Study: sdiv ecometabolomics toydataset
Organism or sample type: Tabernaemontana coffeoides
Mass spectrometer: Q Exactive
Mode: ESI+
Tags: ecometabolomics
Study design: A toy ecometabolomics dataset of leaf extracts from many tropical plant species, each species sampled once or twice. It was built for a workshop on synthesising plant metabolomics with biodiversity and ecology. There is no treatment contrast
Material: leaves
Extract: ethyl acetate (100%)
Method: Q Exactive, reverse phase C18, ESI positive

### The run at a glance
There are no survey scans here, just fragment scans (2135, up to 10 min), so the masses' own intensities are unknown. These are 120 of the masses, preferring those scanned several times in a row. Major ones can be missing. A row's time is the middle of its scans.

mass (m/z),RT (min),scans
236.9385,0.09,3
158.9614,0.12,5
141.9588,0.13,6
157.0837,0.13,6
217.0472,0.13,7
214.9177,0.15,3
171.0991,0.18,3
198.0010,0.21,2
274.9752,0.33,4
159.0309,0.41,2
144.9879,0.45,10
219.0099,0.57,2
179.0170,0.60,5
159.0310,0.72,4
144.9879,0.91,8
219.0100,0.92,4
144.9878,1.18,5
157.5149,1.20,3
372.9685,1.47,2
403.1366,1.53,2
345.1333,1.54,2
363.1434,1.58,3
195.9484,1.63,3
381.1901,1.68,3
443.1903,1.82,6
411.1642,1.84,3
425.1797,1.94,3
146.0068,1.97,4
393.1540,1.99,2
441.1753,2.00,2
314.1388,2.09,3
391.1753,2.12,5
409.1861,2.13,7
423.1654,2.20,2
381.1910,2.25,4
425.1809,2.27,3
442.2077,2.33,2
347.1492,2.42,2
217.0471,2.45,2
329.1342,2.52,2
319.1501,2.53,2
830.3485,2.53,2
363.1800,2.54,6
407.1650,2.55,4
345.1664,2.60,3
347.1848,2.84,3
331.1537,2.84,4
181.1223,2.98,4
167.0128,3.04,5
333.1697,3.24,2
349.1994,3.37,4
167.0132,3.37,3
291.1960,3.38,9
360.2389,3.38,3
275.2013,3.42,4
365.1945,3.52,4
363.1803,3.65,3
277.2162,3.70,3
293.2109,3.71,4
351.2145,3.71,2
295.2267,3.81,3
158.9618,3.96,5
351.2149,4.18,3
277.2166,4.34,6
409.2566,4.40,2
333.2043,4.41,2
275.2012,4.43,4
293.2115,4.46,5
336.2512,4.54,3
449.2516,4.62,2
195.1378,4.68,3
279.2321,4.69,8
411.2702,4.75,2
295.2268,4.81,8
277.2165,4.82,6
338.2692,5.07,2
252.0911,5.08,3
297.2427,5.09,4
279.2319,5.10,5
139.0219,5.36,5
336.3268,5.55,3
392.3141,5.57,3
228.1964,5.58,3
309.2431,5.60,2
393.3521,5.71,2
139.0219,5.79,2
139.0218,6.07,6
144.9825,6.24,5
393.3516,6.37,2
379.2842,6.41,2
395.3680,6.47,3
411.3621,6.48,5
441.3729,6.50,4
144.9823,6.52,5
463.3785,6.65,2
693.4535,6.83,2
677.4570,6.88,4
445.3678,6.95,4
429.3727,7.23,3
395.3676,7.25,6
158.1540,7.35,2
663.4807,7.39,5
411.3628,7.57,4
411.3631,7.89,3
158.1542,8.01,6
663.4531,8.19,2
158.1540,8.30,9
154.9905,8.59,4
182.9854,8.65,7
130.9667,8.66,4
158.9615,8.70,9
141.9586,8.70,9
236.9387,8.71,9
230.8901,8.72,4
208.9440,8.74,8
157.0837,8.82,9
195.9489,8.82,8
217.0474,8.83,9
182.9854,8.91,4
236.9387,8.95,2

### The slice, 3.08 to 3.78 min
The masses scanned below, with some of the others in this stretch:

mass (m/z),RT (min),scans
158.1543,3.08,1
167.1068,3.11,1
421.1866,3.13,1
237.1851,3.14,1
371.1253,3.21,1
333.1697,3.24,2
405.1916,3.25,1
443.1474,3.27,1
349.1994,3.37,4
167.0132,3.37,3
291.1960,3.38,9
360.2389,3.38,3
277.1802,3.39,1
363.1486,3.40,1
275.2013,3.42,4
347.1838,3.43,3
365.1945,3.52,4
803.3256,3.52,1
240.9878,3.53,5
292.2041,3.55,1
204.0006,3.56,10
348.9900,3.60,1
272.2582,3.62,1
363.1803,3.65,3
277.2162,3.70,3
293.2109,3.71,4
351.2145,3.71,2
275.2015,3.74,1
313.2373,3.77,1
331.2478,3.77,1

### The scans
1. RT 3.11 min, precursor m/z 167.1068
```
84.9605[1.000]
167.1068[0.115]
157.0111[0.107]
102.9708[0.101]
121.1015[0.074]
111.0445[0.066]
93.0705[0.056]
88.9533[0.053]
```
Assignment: Ion formula probably C10H15O2+. Some main peaks are unassigned, so the spectrum may be mixed.

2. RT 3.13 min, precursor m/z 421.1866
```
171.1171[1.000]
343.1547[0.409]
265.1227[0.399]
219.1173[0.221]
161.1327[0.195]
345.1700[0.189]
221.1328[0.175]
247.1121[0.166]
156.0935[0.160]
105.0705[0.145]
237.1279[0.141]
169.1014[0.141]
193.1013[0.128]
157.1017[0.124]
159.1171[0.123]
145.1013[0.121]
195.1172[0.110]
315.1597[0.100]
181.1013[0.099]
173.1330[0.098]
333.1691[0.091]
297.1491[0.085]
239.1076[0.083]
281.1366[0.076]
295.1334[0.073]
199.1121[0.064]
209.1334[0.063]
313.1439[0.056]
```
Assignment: Ion C22H29O8+, likely [M+H]+ of C22H28O8; structure open. Estimated probability 0.75.
Annotated peaks: 345.1700: C20H25O5+; 343.1547: C20H23O5+; 333.1691: C19H25O5+; 315.1597: C19H23O4+; 313.1439: C19H21O4+; 297.1491: C19H21O3+; 295.1334: C19H19O3+; 239.1076: C16H15O2+; 237.1279: C17H17O+; 221.1328: C17H17+; 219.1173: C17H15+; 209.1334: C16H17+; 199.1121: C14H15O+; 195.1172: C15H15+; 193.1013: C15H13+; 181.1013: C14H13+; 173.1330: C13H17+; 171.1171: C13H15+; 169.1014: C13H13+; 161.1327: C12H17+; 159.1171: C12H15+; 157.1017: C12H13+; 145.1013: C11H13+; 105.0705: C8H9+

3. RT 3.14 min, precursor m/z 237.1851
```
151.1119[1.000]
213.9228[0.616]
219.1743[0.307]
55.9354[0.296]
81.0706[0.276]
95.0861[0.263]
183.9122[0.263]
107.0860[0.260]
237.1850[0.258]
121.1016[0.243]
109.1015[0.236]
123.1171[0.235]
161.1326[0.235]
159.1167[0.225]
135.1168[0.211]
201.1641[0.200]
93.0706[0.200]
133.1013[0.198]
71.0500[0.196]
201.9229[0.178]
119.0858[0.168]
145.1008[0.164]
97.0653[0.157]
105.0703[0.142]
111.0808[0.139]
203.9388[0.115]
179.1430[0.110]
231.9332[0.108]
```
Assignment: Composition C15H25O2+; not identified further. Estimated probability 1.00.
Annotated peaks: 237.1850: C15H25O2+ precursor; 219.1743: C15H23O+; 201.1641: C15H21+; 179.1430: C12H19O+; 161.1326: C12H17+; 159.1167: C12H15+; 151.1119: C10H15O+; 135.1168: C10H15+; 133.1013: C10H13+; 123.1171: C9H15+; 121.1016: C9H13+; 119.0858: C9H11+; 111.0808: C7H11O+; 109.1015: C8H13+; 107.0860: C8H11+; 105.0703: C8H9+; 97.0653: C6H9O+; 95.0861: C7H11+; 93.0706: C7H9+; 81.0706: C6H9+; 71.0500: C4H7O+

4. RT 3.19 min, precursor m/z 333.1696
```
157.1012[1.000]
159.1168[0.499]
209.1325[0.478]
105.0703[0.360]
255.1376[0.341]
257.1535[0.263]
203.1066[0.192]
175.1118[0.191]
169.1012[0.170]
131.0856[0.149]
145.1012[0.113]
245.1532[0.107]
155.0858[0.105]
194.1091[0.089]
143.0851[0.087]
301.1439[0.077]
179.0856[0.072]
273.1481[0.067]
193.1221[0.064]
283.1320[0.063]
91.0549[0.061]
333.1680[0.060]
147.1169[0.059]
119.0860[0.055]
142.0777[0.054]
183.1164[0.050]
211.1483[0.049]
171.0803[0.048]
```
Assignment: Composition C19H25O5+; not identified further. Estimated probability 0.98.
Chance of each structure for C19H24O5 [M+H]+: CC(C)C1OC(=O)C=C2C1=CC1OC(=O)C3(C)CCC(O)C2(C)C13 (6%); COC1C2=C(CCCC2C)CC1C(C=O)=COC1C=C(C)C(=O)O1 (4%); not listed (90%)
Annotated peaks: 333.1680: C19H25O5+ precursor; 301.1439: C18H21O4+; 283.1320: C18H19O3+; 273.1481: C17H21O3+; 257.1535: C17H21O2+; 255.1376: C17H19O2+; 245.1532: C16H21O2+; 211.1483: C16H19+; 209.1325: C16H17+; 203.1066: C13H15O2+; 193.1221: C12H17O2+; 183.1164: C14H15+; 179.0856: C14H11+; 175.1118: C12H15O+; 171.0803: C12H11O+; 169.1012: C13H13+; 159.1168: C12H15+; 157.1012: C12H13+; 155.0858: C12H11+; 147.1169: C11H15+; 145.1012: C11H13+; 143.0851: C11H11+; 131.0856: C10H11+; 119.0860: C9H11+; 105.0703: C8H9+; 91.0549: C7H7+

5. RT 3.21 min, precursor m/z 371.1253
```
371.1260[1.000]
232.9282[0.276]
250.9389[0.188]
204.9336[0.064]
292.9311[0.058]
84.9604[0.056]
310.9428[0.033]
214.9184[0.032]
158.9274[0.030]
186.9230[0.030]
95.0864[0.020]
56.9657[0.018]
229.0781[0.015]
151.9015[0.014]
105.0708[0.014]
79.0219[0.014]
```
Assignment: Composition C19H24KO5+; not identified further. Another ion of the same compound would help confirm this.

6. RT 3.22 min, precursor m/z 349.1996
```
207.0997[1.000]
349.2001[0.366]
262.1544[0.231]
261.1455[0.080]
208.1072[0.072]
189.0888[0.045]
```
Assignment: Ion C18H30NaO5+, likely [M+Na]+ of C18H30O5; structure open. Estimated probability 0.98.
Annotated peaks: 349.2001: C18H30NaO5+ precursor; 261.1455: C14H22NaO3+; 207.0997: C10H16NaO3+; 189.0888: C10H14NaO2+

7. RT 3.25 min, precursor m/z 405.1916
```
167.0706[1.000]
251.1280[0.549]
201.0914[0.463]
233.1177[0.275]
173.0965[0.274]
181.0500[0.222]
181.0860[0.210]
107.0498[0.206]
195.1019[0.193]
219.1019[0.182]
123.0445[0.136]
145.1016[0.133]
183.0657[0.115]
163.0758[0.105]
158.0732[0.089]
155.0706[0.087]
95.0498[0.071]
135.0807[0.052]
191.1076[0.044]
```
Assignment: Fragransin B2, C22H28O7, [M+H]+, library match (level 2). SMILES COc1cc(C2OC(c3cc(OC)c(O)c(OC)c3)C(C)C2C)cc(OC)c1O. Class: Furanoid lignans.
Annotated peaks: 251.1280: C14H19O4+; 233.1177: C14H17O3+; 219.1019: C13H15O3+; 201.0914: C13H13O2+; 195.1019: C11H15O3+; 191.1076: C12H15O2+; 183.0657: C9H11O4+; 181.0860: C10H13O3+; 181.0500: C9H9O4+; 173.0965: C12H13O+; 167.0706: C9H11O3+; 163.0758: C10H11O2+; 155.0706: C8H11O3+; 145.1016: C11H13+; 135.0807: C9H11O+; 123.0445: C7H7O2+; 107.0498: C7H7O+; 95.0498: C6H7O+

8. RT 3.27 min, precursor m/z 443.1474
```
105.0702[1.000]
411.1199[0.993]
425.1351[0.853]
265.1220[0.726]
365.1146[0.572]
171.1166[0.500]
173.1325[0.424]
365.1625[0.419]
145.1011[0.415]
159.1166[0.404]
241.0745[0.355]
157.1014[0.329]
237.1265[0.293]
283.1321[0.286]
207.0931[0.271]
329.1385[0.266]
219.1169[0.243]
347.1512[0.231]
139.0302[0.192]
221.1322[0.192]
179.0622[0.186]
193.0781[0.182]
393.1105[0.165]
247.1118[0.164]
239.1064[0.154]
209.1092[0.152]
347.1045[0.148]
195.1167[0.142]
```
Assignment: Appears at about the same time as scan 7, and together they fit one molecule, C22H28O7, as [M+H]+ there and [M+K]+ here. Without that clue: Ion formula probably C25H24NaO6+. Another ion of the same compound would help confirm this. Estimated probability 0.62.
Annotated peaks: 425.1351: C25H22NaO5+; 411.1199: C24H20NaO5+; 365.1146: C23H18NaO3+; 173.1325: C13H17+; 159.1166: C12H15+; 157.1014: C12H13+; 145.1011: C11H13+; 105.0702: C8H9+

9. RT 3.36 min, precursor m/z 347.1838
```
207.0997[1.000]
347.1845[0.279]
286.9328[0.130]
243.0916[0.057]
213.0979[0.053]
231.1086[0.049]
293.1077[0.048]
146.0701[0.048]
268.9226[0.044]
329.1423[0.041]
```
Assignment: Ion formula probably C20H27O5+. This scan alone may not settle the call.

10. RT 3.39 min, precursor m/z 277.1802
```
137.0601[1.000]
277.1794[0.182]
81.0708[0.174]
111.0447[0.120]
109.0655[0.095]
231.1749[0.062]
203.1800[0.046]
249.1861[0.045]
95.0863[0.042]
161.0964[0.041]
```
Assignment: Composition C17H25O3+; not identified further. Estimated probability 1.00.
Annotated peaks: 277.1794: C17H25O3+ precursor; 249.1861: C16H25O2+; 231.1749: C16H23O+; 203.1800: C15H23+; 161.0964: C11H13O+; 137.0601: C8H9O2+; 111.0447: C6H7O2+; 109.0655: C7H9O+; 95.0863: C7H11+; 81.0708: C6H9+

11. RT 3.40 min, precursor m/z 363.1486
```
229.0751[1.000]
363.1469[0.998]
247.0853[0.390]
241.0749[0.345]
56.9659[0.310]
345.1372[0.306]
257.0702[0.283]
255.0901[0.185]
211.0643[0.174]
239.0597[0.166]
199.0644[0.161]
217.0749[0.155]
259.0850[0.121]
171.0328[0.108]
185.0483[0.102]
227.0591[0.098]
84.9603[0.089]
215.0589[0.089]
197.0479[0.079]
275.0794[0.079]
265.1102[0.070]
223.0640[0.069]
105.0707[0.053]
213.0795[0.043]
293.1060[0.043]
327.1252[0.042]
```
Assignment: Precursor loses H2O to 345.1372. Fragments with one fitting formula: 105.0707 C8H9+. Candidate ion formulas, none certain: C17H23N4O3S+ 0.47.

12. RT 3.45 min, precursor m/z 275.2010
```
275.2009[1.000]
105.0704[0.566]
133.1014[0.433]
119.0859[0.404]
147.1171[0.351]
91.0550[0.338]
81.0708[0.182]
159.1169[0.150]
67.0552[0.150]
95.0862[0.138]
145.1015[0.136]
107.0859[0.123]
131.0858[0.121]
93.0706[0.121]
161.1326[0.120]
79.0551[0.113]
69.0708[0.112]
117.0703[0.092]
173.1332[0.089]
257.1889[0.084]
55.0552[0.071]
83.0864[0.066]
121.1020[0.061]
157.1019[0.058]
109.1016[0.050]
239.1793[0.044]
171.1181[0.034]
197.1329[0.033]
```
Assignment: Composition C18H27O2+; not identified further. Estimated probability 1.00.
Annotated peaks: 275.2009: C18H27O2+ precursor; 257.1889: C18H25O+; 239.1793: C18H23+; 197.1329: C15H17+; 173.1332: C13H17+; 171.1181: C13H15+; 161.1326: C12H17+; 159.1169: C12H15+; 157.1019: C12H13+; 147.1171: C11H15+; 145.1015: C11H13+; 133.1014: C10H13+; 131.0858: C10H11+; 121.1020: C9H13+; 119.0859: C9H11+; 117.0703: C9H9+; 109.1016: C8H13+; 107.0859: C8H11+; 105.0704: C8H9+; 95.0862: C7H11+; 93.0706: C7H9+; 91.0550: C7H7+; 83.0864: C6H11+; 81.0708: C6H9+; 79.0551: C6H7+; 69.0708: C5H9+; 67.0552: C5H7+; 55.0552: C4H7+

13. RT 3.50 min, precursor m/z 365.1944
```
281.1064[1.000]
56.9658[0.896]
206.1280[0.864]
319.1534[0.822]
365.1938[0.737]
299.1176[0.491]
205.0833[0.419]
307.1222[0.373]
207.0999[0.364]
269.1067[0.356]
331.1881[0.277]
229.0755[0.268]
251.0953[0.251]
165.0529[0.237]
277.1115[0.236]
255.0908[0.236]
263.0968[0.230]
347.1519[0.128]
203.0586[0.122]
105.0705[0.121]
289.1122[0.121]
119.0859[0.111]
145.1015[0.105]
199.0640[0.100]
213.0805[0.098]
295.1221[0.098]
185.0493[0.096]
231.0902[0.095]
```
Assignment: Composition C20H29O6+; not identified further. This scan alone may not settle the call. Some main peaks are unassigned, so the spectrum may be mixed.

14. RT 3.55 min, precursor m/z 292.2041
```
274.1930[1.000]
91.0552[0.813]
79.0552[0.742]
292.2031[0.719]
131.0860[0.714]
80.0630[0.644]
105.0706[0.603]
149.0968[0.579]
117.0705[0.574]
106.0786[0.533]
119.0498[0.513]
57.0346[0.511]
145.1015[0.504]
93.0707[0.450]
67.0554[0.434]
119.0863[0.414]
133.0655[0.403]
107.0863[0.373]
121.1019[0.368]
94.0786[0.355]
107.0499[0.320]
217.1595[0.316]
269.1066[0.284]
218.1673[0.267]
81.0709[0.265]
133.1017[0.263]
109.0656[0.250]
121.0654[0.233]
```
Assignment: Ion formula probably C14H31NO3P+. This spectrum alone may not be enough to confirm it. Estimated probability 0.66.
Chance of each structure for C14H30NO3P [M+H]+: N-[bis[(2-methylpropan-2-yl)oxy]phosphoryl]cyclohexanamine, CC(C)(C)OP(=O)(NC1CCCCC1)OC(C)(C)C (6%); N-dibutoxyphosphorylcyclohexanamine, CCCCOP(=O)(NC1CCCCC1)OCCCC (5%); not listed (89%)
Annotated peaks: 292.2031: C14H31NO3P+ precursor; 145.1015: C11H13+; 133.1017: C10H13+; 131.0860: C10H11+; 121.1019: C9H13+; 119.0863: C9H11+; 117.0705: C9H9+; 107.0863: C8H11+; 105.0706: C8H9+; 93.0707: C7H9+; 91.0552: C7H7+; 81.0709: C6H9+; 79.0552: C6H7+; 67.0554: C5H7+

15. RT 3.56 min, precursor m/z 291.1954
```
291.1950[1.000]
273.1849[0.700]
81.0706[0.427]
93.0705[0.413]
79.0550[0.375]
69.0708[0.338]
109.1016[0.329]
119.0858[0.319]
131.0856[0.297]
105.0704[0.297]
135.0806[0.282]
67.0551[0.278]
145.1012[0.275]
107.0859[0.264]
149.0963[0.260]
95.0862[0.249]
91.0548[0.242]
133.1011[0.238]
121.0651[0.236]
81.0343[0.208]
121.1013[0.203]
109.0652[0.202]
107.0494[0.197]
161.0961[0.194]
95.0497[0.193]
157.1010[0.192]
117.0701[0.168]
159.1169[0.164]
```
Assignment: Composition C18H27O3+; not identified further. Estimated probability 1.00.
Annotated peaks: 291.1950: C18H27O3+ precursor; 273.1849: C18H25O2+; 161.0961: C11H13O+; 159.1169: C12H15+; 157.1010: C12H13+; 149.0963: C10H13O+; 145.1012: C11H13+; 135.0806: C9H11O+; 133.1011: C10H13+; 131.0856: C10H11+; 121.1013: C9H13+; 121.0651: C8H9O+; 119.0858: C9H11+; 117.0701: C9H9+; 109.1016: C8H13+; 109.0652: C7H9O+; 107.0859: C8H11+; 107.0494: C7H7O+; 105.0704: C8H9+; 95.0862: C7H11+; 95.0497: C6H7O+; 93.0705: C7H9+; 91.0548: C7H7+; 81.0706: C6H9+; 81.0343: C5H5O+; 79.0550: C6H7+; 69.0708: C5H9+; 67.0551: C5H7+

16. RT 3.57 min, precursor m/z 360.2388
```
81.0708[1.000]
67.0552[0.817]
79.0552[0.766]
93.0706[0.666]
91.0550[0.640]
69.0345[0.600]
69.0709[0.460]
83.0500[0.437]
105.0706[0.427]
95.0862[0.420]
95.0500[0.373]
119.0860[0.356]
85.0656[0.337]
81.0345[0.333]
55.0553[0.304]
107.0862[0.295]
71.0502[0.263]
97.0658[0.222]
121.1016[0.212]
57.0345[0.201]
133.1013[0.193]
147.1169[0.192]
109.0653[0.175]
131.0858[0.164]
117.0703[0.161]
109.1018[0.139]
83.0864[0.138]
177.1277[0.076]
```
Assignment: Ion C18H34NO6+, likely [M+NH4]+ of C18H30O6; structure open. Estimated probability 0.98.
Annotated peaks: 177.1277: C12H17O+; 147.1169: C11H15+; 133.1013: C10H13+; 131.0858: C10H11+; 121.1016: C9H13+; 119.0860: C9H11+; 117.0703: C9H9+; 109.1018: C8H13+; 109.0653: C7H9O+; 107.0862: C8H11+; 105.0706: C8H9+; 97.0658: C6H9O+; 95.0862: C7H11+; 95.0500: C6H7O+; 93.0706: C7H9+; 91.0550: C7H7+; 85.0656: C5H9O+; 83.0864: C6H11+; 83.0500: C5H7O+; 81.0708: C6H9+; 81.0345: C5H5O+; 79.0552: C6H7+; 71.0502: C4H7O+; 69.0709: C5H9+; 69.0345: C4H5O+; 67.0552: C5H7+; 57.0345: C3H5O+; 55.0553: C4H7+

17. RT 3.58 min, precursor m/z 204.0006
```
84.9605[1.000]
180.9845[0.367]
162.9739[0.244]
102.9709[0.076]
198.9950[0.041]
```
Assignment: Likely inorganic or metal-containing ion. Estimated probability 0.80.

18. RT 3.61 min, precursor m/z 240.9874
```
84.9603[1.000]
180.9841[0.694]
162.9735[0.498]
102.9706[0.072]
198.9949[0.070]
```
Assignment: Likely inorganic or metal-containing ion. Estimated probability 0.80.

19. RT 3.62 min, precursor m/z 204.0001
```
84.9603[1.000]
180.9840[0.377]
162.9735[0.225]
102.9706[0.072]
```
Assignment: Likely inorganic or metal-containing ion. Estimated probability 0.80.

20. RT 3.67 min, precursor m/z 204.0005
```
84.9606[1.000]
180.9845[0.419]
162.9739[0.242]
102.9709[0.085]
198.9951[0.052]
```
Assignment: Likely inorganic or metal-containing ion. Estimated probability 0.80.

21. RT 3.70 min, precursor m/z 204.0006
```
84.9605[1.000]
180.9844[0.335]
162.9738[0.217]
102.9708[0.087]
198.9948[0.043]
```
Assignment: Likely inorganic or metal-containing ion. Estimated probability 0.80.

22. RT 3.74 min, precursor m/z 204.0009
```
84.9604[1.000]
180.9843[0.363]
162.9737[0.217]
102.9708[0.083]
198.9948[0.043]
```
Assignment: Likely inorganic or metal-containing ion. Estimated probability 0.80.

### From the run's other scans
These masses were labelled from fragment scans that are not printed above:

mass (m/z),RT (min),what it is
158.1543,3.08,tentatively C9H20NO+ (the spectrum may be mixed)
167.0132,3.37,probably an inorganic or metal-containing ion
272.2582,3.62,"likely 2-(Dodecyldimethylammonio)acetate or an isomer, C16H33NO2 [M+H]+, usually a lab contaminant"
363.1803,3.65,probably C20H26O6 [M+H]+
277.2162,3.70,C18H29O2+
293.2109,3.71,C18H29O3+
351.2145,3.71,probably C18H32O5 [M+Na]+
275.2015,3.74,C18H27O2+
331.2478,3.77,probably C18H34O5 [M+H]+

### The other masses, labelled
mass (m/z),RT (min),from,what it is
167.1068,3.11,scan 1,tentatively C10H15O2+ (the spectrum may be mixed)
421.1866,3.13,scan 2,probably C22H28O8 [M+H]+
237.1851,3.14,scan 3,C15H25O2+
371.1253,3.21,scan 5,probably C19H24KO5+
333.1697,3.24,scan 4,C19H25O5+
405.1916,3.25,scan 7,"putatively Fragransin B2, C22H28O7 [M+H]+"
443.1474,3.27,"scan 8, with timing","tentatively C25H24NaO6+, though it may just be [M+K]+ of the molecule that gives 405.1916 (putatively Fragransin B2)"
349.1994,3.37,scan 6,probably C18H30O5 [M+Na]+
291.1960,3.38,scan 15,C18H27O3+
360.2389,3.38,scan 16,probably C18H30O6 [M+NH4]+
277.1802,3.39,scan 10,C17H25O3+
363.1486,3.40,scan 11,not assigned
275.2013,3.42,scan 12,C18H27O2+
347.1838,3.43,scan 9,tentatively C20H27O5+
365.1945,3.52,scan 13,probably C20H29O6+ (the spectrum may be mixed)
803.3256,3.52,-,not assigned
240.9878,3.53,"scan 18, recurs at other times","probably an inorganic or metal-containing ion (perhaps background, or a peak's tail)"
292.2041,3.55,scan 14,tentatively C14H31NO3P+
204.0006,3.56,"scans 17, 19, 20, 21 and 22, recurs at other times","probably an inorganic or metal-containing ion (perhaps background, or a peak's tail)"
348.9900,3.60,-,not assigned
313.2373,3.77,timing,probably [M+H-H2O]+ of the molecule that gives 331.2478 (C18H34O5)

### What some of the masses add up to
- At 3.77 min, 2 masses probably come from one molecule, C18H34O5: 331.2478 [M+H]+ and 313.2373 [M+H-H2O]+.